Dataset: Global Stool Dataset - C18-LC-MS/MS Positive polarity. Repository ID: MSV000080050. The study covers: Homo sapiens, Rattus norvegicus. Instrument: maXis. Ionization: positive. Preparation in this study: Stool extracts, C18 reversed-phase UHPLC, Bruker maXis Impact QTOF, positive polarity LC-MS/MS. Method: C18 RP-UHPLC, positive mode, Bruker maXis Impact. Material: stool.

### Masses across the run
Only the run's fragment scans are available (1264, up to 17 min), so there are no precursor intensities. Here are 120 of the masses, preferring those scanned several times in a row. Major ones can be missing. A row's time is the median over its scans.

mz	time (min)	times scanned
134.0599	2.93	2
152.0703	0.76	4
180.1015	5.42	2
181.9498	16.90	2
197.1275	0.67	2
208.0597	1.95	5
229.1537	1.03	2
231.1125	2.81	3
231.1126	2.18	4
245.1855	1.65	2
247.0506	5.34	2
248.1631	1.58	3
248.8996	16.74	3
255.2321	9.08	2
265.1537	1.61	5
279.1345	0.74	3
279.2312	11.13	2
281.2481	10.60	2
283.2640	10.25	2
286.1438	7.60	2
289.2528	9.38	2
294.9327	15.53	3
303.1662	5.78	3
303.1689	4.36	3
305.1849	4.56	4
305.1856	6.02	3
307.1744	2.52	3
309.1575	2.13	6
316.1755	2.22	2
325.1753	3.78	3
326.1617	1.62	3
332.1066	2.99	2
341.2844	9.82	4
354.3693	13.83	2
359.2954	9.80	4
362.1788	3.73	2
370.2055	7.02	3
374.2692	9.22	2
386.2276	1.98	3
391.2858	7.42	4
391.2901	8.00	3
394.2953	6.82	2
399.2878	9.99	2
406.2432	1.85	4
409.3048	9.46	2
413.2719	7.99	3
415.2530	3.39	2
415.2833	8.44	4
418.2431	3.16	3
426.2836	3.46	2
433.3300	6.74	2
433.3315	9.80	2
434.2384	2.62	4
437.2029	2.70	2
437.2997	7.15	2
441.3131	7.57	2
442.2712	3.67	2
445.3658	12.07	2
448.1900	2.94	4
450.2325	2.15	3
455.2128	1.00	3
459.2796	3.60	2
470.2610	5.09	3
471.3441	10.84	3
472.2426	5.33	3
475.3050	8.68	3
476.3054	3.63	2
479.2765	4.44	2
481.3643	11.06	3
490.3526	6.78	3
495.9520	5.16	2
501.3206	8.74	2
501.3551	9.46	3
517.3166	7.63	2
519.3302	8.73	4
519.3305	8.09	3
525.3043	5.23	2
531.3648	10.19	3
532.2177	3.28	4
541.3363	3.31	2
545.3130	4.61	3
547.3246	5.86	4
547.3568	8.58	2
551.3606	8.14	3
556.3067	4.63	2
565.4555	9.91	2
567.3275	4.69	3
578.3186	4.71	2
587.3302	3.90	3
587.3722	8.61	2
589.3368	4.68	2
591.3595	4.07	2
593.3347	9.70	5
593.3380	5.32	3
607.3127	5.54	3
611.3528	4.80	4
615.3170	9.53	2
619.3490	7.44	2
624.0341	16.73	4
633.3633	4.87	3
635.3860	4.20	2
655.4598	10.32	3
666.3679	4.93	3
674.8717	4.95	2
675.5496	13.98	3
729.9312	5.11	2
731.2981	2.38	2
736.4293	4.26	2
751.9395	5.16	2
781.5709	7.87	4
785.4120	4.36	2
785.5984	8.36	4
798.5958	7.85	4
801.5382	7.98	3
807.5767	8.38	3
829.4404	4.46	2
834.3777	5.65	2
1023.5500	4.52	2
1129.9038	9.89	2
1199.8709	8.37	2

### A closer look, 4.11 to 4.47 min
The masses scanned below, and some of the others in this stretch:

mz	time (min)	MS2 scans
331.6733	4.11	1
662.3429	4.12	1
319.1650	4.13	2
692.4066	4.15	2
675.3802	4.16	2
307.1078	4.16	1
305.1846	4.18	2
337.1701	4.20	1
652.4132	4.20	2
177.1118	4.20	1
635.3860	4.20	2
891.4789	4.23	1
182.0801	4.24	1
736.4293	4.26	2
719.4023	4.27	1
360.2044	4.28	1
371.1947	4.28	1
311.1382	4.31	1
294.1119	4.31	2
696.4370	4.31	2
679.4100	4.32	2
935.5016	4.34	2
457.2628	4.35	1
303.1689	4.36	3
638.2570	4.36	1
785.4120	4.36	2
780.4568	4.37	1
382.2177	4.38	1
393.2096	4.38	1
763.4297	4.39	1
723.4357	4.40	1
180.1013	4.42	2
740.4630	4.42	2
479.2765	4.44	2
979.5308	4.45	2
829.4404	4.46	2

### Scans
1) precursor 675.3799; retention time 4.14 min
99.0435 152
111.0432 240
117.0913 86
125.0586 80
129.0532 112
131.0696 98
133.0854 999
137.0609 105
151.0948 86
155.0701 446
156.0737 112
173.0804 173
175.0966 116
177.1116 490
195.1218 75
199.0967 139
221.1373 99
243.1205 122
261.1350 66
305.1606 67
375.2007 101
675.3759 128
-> Likely formula C30H58O16 ([M+H]+, ion C30H59O16+). Confidence 0.84.
Candidates for C30H58O16 [M+H]+, with the chance of each: O=C(CCCCC(=O)OCCOCCOCCOCCOCCOCCO)OCCOCCOCCOCCOCCOCCO (in silico) 0.06; O=C(O)CCCCC(=O)OCCOCCOCCOCCOCCOCCOCCOCCOCCOCCOCCOCCO 0.03; OCCOCCOCCOCCOCCOCCOC1COC2C(OCCOCCOCCOCCOCCOCCO)COC12 (in silico) 0.03; none of these 0.88
Assigned peaks: 675.3759 C30H59O16+ precursor; 305.1606 C14H25O7+; 261.1350 C12H21O6+; 243.1205 C12H19O5+; 221.1373 C10H21O5+; 199.0967 C10H15O4+; 195.1218 C8H19O5+; 177.1116 C8H17O4+; 175.0966 C8H15O4+; 173.0804 C8H13O4+; 155.0701 C8H11O3+; 133.0854 C6H13O3+; 131.0696 C6H11O3+; 129.0532 C6H9O3+; 125.0586 C7H9O2+; 117.0913 C6H13O2+; 111.0432 C6H7O2+; 99.0435 C5H7O2+

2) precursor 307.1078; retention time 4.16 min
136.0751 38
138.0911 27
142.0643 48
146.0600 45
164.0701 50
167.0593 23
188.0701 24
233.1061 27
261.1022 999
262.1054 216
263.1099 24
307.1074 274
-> Likely formula C18H14N2O3 ([M+H]+, ion C18H15N2O3+). Confidence 0.92.
Assigned peaks: 307.1074 C18H15N2O3+ precursor; 261.1022 C17H13N2O+ (loss of CH2O2); 164.0701 C9H10NO2+ (loss of C9H5NO); 146.0600 C9H8NO+ (loss of C9H7NO2); 142.0643 C10H8N+ (loss of C8H7NO3)

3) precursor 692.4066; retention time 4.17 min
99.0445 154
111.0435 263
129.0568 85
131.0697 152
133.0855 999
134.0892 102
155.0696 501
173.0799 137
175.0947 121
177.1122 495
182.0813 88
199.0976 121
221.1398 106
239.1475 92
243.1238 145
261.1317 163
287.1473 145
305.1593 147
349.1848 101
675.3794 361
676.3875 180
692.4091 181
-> Elutes with scan 1, and the two masses fit one molecule, C30H58O16, as [M+H]+ there and [M+NH4]+ here. So this ion is probably C30H62NO16+.
Assigned peaks: 692.4091 C30H62NO16+ precursor; 675.3794 C30H59O16+ (loss of NH3); 349.1848 C16H29O8+; 305.1593 C14H25O7+; 287.1473 C14H23O6+; 261.1317 C12H21O6+; 243.1238 C12H19O5+; 239.1475 C10H23O6+; 221.1398 C10H21O5+; 199.0976 C10H15O4+; 182.0813 C9H12NO3+; 177.1122 C8H17O4+; 173.0799 C8H13O4+; 155.0696 C8H11O3+; 133.0855 C6H13O3+; 131.0697 C6H11O3+; 111.0435 C6H7O2+; 99.0445 C5H7O2+

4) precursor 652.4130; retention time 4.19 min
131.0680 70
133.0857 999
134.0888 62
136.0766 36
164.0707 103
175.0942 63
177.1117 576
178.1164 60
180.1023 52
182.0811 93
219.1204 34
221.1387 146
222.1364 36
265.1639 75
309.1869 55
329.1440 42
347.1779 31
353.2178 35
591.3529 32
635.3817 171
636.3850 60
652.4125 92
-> [M+NH4]+ of C28H58O15, probably HO-PEG14-OH, OCCOCCOCCOCCOCCOCCOCCOCCOCCOCCOCCOCCOCCOCCO. Confidence 0.81. Likely class: Organooxygen compounds.
Candidates for C28H58O15 [M+NH4]+, with the chance of each: HO-PEG14-OH, OCCOCCOCCOCCOCCOCCOCCOCCOCCOCCOCCOCCOCCOCCO 0.81; none of these 0.19
Assigned peaks: 652.4125 C28H62NO15+ precursor; 635.3817 C28H59O15+ (loss of NH3); 329.1440 C12H25O10+; 309.1869 C21H25O2+; 265.1639 C12H25O6+ (*CCOCCOCCOCCOCCOCCO); 221.1387 C10H21O5+ (*CCOCCOCCOCCOCCO); 182.0811 C9H12NO3+; 177.1117 C8H17O4+ (*CCOCCOCCOCCO); 164.0707 C9H10NO2+; 133.0857 C6H13O3+ (*CCOCCOCCO)

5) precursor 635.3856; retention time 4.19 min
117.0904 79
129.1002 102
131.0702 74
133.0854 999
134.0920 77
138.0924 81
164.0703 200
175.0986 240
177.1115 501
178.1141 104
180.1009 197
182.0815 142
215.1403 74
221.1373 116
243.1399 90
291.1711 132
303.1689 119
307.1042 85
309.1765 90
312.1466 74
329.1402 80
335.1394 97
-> Appears at about the same time as scan 4, and the two masses fit one molecule, C28H58O15, as [M+NH4]+ there and [M+H]+ here. [M+H]+ of C28H58O15, probably HO-PEG14-OH, OCCOCCOCCOCCOCCOCCOCCOCCOCCOCCOCCOCCOCCOCCO. Confidence 0.85. Likely class: Organooxygen compounds.
Candidates for C28H58O15 [M+H]+, with the chance of each: HO-PEG14-OH, OCCOCCOCCOCCOCCOCCOCCOCCOCCOCCOCCOCCOCCOCCO 0.85; COC(COCCO)COCC(COCC(COCC(COCC(COCC(COCCO)OC)OC)OC)OC)OC 0.04; none of these 0.11
Assigned peaks: 329.1402 C19H21O5+; 307.1042 C12H19O9+; 221.1373 C10H21O5+ (*CCOCCOCCOCCOCCO); 177.1115 C8H17O4+ (*CCOCCOCCOCCO); 133.0854 C6H13O3+ (*CCOCCOCCO); 131.0702 C6H11O3+; 117.0904 C6H13O2+

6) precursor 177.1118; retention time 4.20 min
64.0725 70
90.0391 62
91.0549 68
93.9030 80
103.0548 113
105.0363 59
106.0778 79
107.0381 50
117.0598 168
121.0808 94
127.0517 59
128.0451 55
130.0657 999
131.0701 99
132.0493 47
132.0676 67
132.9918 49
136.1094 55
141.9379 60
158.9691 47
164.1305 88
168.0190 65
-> Ion formula probably C8H17O4+. Possibly formed in the source. Some main peaks are unassigned, so the spectrum may be mixed.

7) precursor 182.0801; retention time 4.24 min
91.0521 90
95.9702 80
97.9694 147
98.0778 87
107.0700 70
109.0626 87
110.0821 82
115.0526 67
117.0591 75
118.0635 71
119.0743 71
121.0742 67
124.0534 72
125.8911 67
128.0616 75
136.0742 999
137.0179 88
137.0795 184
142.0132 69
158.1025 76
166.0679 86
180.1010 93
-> Likely formula C9H11NO3 ([M+H]+, ion C9H12NO3+). Confidence 0.76.
Assigned peaks: 136.0742 C8H10NO+ (loss of CH2O2)

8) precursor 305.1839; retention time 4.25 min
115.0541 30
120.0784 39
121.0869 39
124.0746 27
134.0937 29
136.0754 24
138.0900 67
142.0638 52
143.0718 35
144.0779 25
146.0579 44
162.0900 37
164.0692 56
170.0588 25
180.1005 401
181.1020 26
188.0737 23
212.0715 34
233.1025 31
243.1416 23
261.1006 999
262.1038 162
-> Ion formula probably C17H25N2O3+. A better scan would help confirm this. Some main peaks are unassigned, so the spectrum may be mixed.

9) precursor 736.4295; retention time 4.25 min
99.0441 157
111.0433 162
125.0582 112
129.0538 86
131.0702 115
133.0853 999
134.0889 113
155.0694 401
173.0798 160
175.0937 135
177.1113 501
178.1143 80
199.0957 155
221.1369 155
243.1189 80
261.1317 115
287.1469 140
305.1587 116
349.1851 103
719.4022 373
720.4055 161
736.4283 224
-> Ion formula probably C32H66NO17+. Confidence 0.56.
Assigned peaks: 736.4283 C32H66NO17+ precursor; 719.4022 C32H63O17+ (loss of NH3); 349.1851 C16H29O8+; 305.1587 C14H25O7+; 287.1469 C14H23O6+; 261.1317 C12H21O6+; 221.1369 C10H21O5+; 199.0957 C10H15O4+; 177.1113 C8H17O4+; 173.0798 C8H13O4+; 155.0694 C8H11O3+; 133.0853 C6H13O3+; 131.0702 C6H11O3+; 129.0538 C6H9O3+; 111.0433 C6H7O2+; 99.0441 C5H7O2+

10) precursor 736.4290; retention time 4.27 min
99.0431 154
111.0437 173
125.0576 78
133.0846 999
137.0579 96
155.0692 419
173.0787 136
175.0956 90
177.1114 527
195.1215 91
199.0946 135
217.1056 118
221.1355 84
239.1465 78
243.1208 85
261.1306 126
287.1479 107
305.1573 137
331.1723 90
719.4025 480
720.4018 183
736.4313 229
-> Ion formula probably C32H66NO17+. Confidence 0.56.
Assigned peaks: 736.4313 C32H66NO17+ precursor; 720.4018 C31H62NO17+ (loss of CH4); 719.4025 C32H63O17+ (loss of NH3); 331.1723 C16H27O7+; 305.1573 C14H25O7+; 287.1479 C14H23O6+; 243.1208 C12H19O5+; 217.1056 C10H17O5+; 195.1215 C8H19O5+; 177.1114 C8H17O4+; 175.0956 C8H15O4+; 155.0692 C8H11O3+; 133.0846 C6H13O3+; 111.0437 C6H7O2+; 99.0431 C5H7O2+

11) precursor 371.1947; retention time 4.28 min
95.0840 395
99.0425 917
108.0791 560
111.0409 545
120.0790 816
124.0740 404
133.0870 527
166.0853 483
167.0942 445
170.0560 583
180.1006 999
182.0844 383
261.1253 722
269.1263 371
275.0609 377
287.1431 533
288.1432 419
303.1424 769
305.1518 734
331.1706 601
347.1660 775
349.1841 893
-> Ion formula probably C21H27N2O4+. A better scan would help confirm this.

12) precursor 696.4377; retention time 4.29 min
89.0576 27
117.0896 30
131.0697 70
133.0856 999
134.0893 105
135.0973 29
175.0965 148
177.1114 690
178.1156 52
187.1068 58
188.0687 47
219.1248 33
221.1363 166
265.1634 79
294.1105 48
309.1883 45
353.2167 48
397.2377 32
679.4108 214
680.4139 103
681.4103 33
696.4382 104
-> Tentatively HO-PEG15-OH, OCCOCCOCCOCCOCCOCCOCCOCCOCCOCCOCCOCCOCCOCCOCCO (C30H62O16, [M+NH4]+). Confidence 0.69. Likely class: Organooxygen compounds.
Candidates for C30H62O16 [M+NH4]+, with the chance of each: HO-PEG15-OH, OCCOCCOCCOCCOCCOCCOCCOCCOCCOCCOCCOCCOCCOCCOCCO 0.69; none of these 0.31
Assigned peaks: 696.4382 C30H66NO16+ precursor; 679.4108 C30H63O16+ (loss of NH3); 353.2167 C16H33O8+; 309.1883 C14H29O7+; 294.1105 C18H16NO3+; 265.1634 C12H25O6+; 221.1363 C10H21O5+; 177.1114 C8H17O4+; 175.0965 C8H15O4+; 133.0856 C6H13O3+; 131.0697 C6H11O3+

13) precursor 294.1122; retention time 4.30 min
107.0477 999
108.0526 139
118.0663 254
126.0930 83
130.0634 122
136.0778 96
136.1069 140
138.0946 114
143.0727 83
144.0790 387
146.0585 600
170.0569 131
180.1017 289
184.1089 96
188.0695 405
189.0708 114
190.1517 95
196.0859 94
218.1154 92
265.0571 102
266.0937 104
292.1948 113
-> Ion formula probably C18H16NO3+. A better scan would help confirm this. Confidence 0.74.
Assigned peaks: 188.0695 C11H10NO2+ (loss of C7H6O); 146.0585 C9H8NO+ (loss of C9H8O2); 107.0477 C7H7O+ (loss of C11H9NO2)

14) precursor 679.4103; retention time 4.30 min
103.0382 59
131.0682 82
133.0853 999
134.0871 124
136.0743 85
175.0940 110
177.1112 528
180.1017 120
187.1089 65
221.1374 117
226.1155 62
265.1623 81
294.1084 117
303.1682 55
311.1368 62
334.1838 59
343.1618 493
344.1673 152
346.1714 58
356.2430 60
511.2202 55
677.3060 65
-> Appears at about the same time as scan 12, and together they fit one molecule, C30H62O16, as [M+NH4]+ there and [M+H]+ here. [M+H]+ of C30H62O16, probably HO-PEG15-OH, OCCOCCOCCOCCOCCOCCOCCOCCOCCOCCOCCOCCOCCOCCOCCO. Confidence 0.84. Likely class: Organooxygen compounds.
Candidates for C30H62O16 [M+H]+, with the chance of each: HO-PEG15-OH, OCCOCCOCCOCCOCCOCCOCCOCCOCCOCCOCCOCCOCCOCCOCCO 0.84; none of these 0.16
Assigned peaks: 511.2202 C18H39O16+ (loss of C12H24); 343.1618 C13H27O10+; 265.1623 C12H25O6+ (*CCOCCOCCOCCOCCOCCO); 221.1374 C10H21O5+ (*CCOCCOCCOCCOCCO); 177.1112 C8H17O4+ (*CCOCCOCCOCCO); 133.0853 C6H13O3+ (*CCOCCOCCO); 103.0382 C4H7O3+

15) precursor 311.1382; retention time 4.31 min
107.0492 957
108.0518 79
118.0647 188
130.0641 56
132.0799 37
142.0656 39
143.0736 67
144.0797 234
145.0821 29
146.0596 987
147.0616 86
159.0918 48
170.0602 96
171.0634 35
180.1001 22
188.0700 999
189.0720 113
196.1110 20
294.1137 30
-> C18H18N2O3, [M+H]+: Oc1ccccc1CNC(Cc1c[nH]c2ccccc12)C(=O)O or an isomer (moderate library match).
Assigned peaks: 294.1137 C18H16NO3+ (loss of NH3); 188.0700 C11H10NO2+ (loss of C7H9NO); 170.0602 C11H8NO+ (loss of C7H11NO2); 159.0918 C10H11N2+ (loss of C8H8O3); 146.0596 C9H8NO+ (loss of C9H11NO2); 144.0797 C10H10N+ (loss of C8H9NO3); 132.0799 C9H10N+ (loss of C9H9NO3); 130.0641 C9H8N+ (loss of C9H11NO3); 118.0647 C8H8N+ (loss of C10H11NO3); 107.0492 C7H7O+

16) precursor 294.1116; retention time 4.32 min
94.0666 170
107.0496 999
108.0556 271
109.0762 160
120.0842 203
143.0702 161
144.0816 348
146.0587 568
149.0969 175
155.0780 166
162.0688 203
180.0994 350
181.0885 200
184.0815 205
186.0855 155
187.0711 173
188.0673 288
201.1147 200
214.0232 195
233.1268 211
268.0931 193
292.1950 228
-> Appears at about the same time as scan 15, and together they fit one molecule, C18H18N2O3, as [M+H]+ there and [M+H-NH3]+ here. That would make the ion C18H16NO3+.

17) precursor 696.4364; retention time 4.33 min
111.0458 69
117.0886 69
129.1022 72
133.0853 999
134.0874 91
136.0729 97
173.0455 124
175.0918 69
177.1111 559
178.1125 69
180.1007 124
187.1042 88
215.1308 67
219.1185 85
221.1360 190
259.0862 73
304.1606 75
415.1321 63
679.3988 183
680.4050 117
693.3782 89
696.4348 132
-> Appears at about the same time as scan 14, and the two masses fit one molecule, C30H62O16, as [M+H]+ there and [M+NH4]+ here. HO-PEG15-OH, OCCOCCOCCOCCOCCOCCOCCOCCOCCOCCOCCOCCOCCOCCOCCO; C30H62O16, [M+NH4]+. No standard was run. Confidence 0.92. Likely class: Organooxygen compounds.
Candidates for C30H62O16 [M+NH4]+, with the chance of each: HO-PEG15-OH, OCCOCCOCCOCCOCCOCCOCCOCCOCCOCCOCCOCCOCCOCCOCCO 0.92; none of these 0.08
Assigned peaks: 696.4348 C30H66NO16+ precursor; 680.4050 C29H62NO16+ (loss of CH4); 177.1111 C8H17O4+ (*CCOCCOCCOCCO); 173.0455 C7H9O5+; 133.0853 C6H13O3+ (*CCOCCOCCO)

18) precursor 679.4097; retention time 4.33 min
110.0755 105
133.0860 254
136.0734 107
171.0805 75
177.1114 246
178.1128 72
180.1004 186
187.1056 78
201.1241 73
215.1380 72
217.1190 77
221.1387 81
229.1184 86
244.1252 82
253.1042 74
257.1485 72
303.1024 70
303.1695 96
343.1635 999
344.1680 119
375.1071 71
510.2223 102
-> Elutes with scan 12, and the two masses fit one molecule, C30H62O16, as [M+NH4]+ there and [M+H]+ here. The ion is then C30H63O16+.

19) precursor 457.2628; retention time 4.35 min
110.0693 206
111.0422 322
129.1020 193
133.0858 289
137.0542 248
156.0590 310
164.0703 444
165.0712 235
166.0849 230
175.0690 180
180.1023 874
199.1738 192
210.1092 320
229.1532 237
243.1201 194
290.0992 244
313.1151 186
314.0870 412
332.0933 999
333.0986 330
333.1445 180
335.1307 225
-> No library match. No formula scored well.

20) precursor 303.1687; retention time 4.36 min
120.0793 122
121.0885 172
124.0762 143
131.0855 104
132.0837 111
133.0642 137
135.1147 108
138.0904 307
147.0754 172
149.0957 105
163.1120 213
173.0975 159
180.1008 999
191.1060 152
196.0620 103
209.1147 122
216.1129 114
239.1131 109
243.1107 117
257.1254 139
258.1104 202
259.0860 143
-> Ion formula probably C17H23N2O3+. A better scan would help confirm this. Confidence 0.81.
Assigned peaks: 258.1104 C15H16NO3+ (loss of C2H7N); 243.1107 C14H15N2O2+ (loss of C3H8O); 191.1060 C12H15O2+ (loss of C5H8N2O); 163.1120 C11H15O+ (loss of C6H8N2O2); 149.0957 C10H13O+ (loss of C7H10N2O2); 147.0754 C5H11N2O3+ (loss of C12H12); 138.0904 C8H12NO+ (loss of C9H11NO2); 133.0642 C9H9O+ (loss of C8H14N2O2); 131.0855 C10H11+ (loss of C7H12N2O3); 124.0762 C7H10NO+ (loss of C10H13NO2); 120.0793 C8H10N+ (loss of C9H13NO3)

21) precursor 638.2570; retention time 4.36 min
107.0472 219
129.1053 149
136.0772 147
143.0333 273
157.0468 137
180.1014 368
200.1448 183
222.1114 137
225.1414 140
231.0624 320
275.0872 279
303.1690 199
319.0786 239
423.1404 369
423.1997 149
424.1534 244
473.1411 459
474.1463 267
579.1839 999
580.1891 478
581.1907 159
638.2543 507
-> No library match. No formula scored well. Losses from the precursor: C3H9N to 579.1839.

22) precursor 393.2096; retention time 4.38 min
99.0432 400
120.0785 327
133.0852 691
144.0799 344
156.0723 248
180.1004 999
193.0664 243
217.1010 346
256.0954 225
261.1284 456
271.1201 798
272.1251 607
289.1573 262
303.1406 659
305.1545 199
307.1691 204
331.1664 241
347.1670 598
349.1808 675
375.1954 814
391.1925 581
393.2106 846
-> Tentatively Octaethylene glycol, OCCOCCOCCOCCOCCOCCOCCOCCO or a related isomer (C16H34O9, [M+Na]+). Confidence 0.66.
Candidates for C16H34O9 [M+Na]+, with the chance of each: Octaethylene glycol, OCCOCCOCCOCCOCCOCCOCCOCCO 0.47; none of these 0.53
Assigned peaks: 393.2106 C16H34NaO9+ precursor; 375.1954 C16H32NaO8+ (loss of H2O); 349.1808 C14H30NaO8+ (loss of C2H4O); 347.1670 C14H28NaO8+ (loss of C2H6O); 305.1545 C12H26NaO7+ (loss of C4H8O2); 303.1406 C12H24NaO7+ (loss of C4H10O2); 261.1284 C10H22NaO6+ (loss of C6H12O3); 133.0852 C6H13O3+; 99.0432 C5H7O2+

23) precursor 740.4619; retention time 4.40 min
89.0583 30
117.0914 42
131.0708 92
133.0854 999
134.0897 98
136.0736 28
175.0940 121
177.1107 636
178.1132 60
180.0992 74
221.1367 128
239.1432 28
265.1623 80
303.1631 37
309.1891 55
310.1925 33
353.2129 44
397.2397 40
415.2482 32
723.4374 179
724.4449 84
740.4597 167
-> Tentatively HO-PEG16-OH, OCCOCCOCCOCCOCCOCCOCCOCCOCCOCCOCCOCCOCCOCCOCCOCCO (C32H66O17, [M+NH4]+). Confidence 0.66. Likely class: Organooxygen compounds.
Candidates for C32H66O17 [M+NH4]+, with the chance of each: HO-PEG16-OH, OCCOCCOCCOCCOCCOCCOCCOCCOCCOCCOCCOCCOCCOCCOCCOCCO 0.66; none of these 0.34
Assigned peaks: 740.4597 C32H70NO17+ precursor; 723.4374 C32H67O17+ (loss of NH3); 309.1891 C14H29O7+; 265.1623 C12H25O6+; 221.1367 C10H21O5+; 177.1107 C8H17O4+; 133.0854 C6H13O3+; 131.0708 C6H11O3+; 117.0914 C6H13O2+

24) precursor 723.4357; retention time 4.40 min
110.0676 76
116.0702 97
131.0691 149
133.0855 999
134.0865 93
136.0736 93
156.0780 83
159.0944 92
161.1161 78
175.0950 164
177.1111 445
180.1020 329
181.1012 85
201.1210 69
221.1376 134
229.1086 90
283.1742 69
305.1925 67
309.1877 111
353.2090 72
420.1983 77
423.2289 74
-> Comes out with scan 23, and the two masses fit one molecule, C32H66O17, as [M+NH4]+ there and [M+H]+ here. [M+H]+ of C32H66O17, probably HO-PEG16-OH, OCCOCCOCCOCCOCCOCCOCCOCCOCCOCCOCCOCCOCCOCCOCCOCCO. Confidence 0.85. Likely class: Organooxygen compounds.
Candidates for C32H66O17 [M+H]+, with the chance of each: HO-PEG16-OH, OCCOCCOCCOCCOCCOCCOCCOCCOCCOCCOCCOCCOCCOCCOCCOCCO 0.85; none of these 0.15
Assigned peaks: 353.2090 C23H29O3+; 283.1742 C12H27O7+ (*OCCOCCOCCOCCOCCOCCO); 229.1086 C11H17O5+; 221.1376 C10H21O5+ (*CCOCCOCCOCCOCCO); 181.1012 C14H13+; 177.1111 C8H17O4+ (*CCOCCOCCOCCO); 175.0950 C8H15O4+; 161.1161 C8H17O3+; 133.0855 C6H13O3+ (*CCOCCOCCO); 131.0691 C6H11O3+

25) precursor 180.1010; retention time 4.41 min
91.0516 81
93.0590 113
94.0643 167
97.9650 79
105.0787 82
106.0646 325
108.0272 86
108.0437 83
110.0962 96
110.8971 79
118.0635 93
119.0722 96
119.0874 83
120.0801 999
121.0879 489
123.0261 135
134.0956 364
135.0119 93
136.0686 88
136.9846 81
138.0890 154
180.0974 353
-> Ion formula C10H14NO2+; adduct and structure open. Possibly formed in the source. Confidence 0.99.
Assigned peaks: 134.0956 C9H12N+ (loss of CH2O2); 120.0801 C8H10N+ (loss of C2H4O2); 110.0962 C7H12N+ (loss of C3H2O2); 108.0437 C6H6NO+ (loss of C4H8O); 106.0646 C7H8N+ (loss of C3H6O2); 94.0643 C6H8N+ (loss of C4H6O2)

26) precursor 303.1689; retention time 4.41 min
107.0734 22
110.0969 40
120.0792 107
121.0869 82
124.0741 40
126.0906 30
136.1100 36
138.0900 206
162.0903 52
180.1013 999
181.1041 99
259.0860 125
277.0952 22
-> Likely formula C17H22N2O3 ([M+H]+, ion C17H23N2O3+). A better scan would help confirm this. Confidence 0.71.
Assigned peaks: 162.0903 C10H12NO+ (loss of C7H11NO2); 138.0900 C8H12NO+ (loss of C9H11NO2); 121.0869 C5H13O3+ (loss of C12H10N2)

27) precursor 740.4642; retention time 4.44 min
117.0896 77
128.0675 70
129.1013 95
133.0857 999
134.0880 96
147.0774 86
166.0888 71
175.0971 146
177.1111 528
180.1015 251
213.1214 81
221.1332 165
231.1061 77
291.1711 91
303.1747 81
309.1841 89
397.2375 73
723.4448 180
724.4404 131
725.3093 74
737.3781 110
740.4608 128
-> Appears at about the same time as scan 24, and the two masses fit one molecule, C32H66O17, as [M+H]+ there and [M+NH4]+ here. The ion is then C32H70NO17+.
Assigned peaks: 740.4608 C32H70NO17+ precursor; 397.2375 C25H33O4+; 309.1841 C21H25O2+; 303.1747 C22H23O+; 221.1332 C17H17+; 177.1111 C8H17O4+; 175.0971 C8H15O4+; 133.0857 C6H13O3+; 117.0896 C6H13O2+

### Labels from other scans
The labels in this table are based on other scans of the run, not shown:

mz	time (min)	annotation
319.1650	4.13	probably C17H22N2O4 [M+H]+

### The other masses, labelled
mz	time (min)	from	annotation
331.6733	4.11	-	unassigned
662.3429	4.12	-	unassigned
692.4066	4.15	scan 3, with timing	probably [M+NH4]+ of the molecule that gives 675.3802 (C30H58O16), in a PEG-type series, so probably a contaminant
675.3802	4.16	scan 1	probably C30H58O16 [M+H]+, in a PEG-type series, so probably a contaminant
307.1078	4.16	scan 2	probably C18H14N2O3 [M+H]+
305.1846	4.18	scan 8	tentatively C17H25N2O3+ (the spectrum may be mixed)
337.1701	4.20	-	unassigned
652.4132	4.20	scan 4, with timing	probably [M+NH4]+ of the molecule that gives 635.3860 (likely HO-PEG14-OH), usually a lab contaminant
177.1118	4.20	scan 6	tentatively C8H17O4+ (the spectrum may be mixed)
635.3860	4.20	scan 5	likely HO-PEG14-OH, C28H58O15 [M+H]+, usually a lab contaminant
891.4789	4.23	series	likely an ethoxylated polymer, in a series 44.026 Da apart in neutral mass
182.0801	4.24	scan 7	probably C9H11NO3 [M+H]+
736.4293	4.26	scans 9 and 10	tentatively C32H66NO17+, in a PEG-type series, so probably a contaminant
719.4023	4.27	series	likely an ethoxylated polymer, in a series 44.026 Da apart in neutral mass
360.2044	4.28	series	likely an ethoxylated polymer, in a series 44.026 Da apart in neutral mass
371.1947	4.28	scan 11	tentatively C21H27N2O4+
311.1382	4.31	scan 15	tentatively O=C(O)C(Cc1c[nH]c2ccccc12)NCc1ccccc1O or an isomer, C18H18N2O3 [M+H]+
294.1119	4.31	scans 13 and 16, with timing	probably [M+H-NH3]+ of the molecule that gives 311.1382 (tentatively O=C(O)C(Cc1c[nH]c2ccccc12)NCc1ccccc1O or an isomer)
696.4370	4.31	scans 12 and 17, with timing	probably [M+NH4]+ of the molecule that gives 679.4100 (likely HO-PEG15-OH), usually a lab contaminant
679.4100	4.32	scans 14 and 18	likely HO-PEG15-OH, C30H62O16 [M+H]+, usually a lab contaminant
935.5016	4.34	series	likely an ethoxylated polymer, in a series 44.026 Da apart in neutral mass
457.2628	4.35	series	likely an ethoxylated polymer, in a series 44.026 Da apart in neutral mass
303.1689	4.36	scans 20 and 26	probably C17H22N2O3 [M+H]+
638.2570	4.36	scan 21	unassigned
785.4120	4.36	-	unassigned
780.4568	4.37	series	likely an ethoxylated polymer, in a series 44.026 Da apart in neutral mass
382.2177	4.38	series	likely an ethoxylated polymer, in a series 44.026 Da apart in neutral mass
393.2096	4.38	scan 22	tentatively Octaethylene glycol or an isomer, C16H34O9 [M+Na]+, usually a lab contaminant
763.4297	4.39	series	likely an ethoxylated polymer, in a series 44.026 Da apart in neutral mass
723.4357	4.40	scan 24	likely HO-PEG16-OH, C32H66O17 [M+H]+, usually a lab contaminant
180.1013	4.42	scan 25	C10H14NO2+
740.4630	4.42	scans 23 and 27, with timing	probably [M+NH4]+ of the molecule that gives 723.4357 (likely HO-PEG16-OH), usually a lab contaminant
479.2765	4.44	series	likely an ethoxylated polymer, in a series 44.026 Da apart in neutral mass
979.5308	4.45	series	likely an ethoxylated polymer, in a series 44.026 Da apart in neutral mass
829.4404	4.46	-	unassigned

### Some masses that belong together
- At 4.16 min, 2 masses probably come from one molecule, C30H58O16, in a PEG-type series, so probably a contaminant: 675.3802 [M+H]+ and 692.4066 [M+NH4]+.
- At 4.20 min, 2 masses probably come from one molecule, likely HO-PEG14-OH (C28H58O15), usually a lab contaminant: 635.3860 [M+H]+ and 652.4132 [M+NH4]+.
- At 4.31 min, 2 masses probably come from one molecule, tentatively O=C(O)C(Cc1c[nH]c2ccccc12)NCc1ccccc1O or an isomer (C18H18N2O3): 311.1382 [M+H]+ and 294.1119 [M+H-NH3]+.
- At 4.32 min, 2 masses probably come from one molecule, likely HO-PEG15-OH (C30H62O16), usually a lab contaminant: 679.4100 [M+H]+ and 696.4370 [M+NH4]+.
- At 4.40 min, 2 masses probably come from one molecule, likely HO-PEG16-OH (C32H66O17), usually a lab contaminant: 723.4357 [M+H]+ and 740.4630 [M+NH4]+.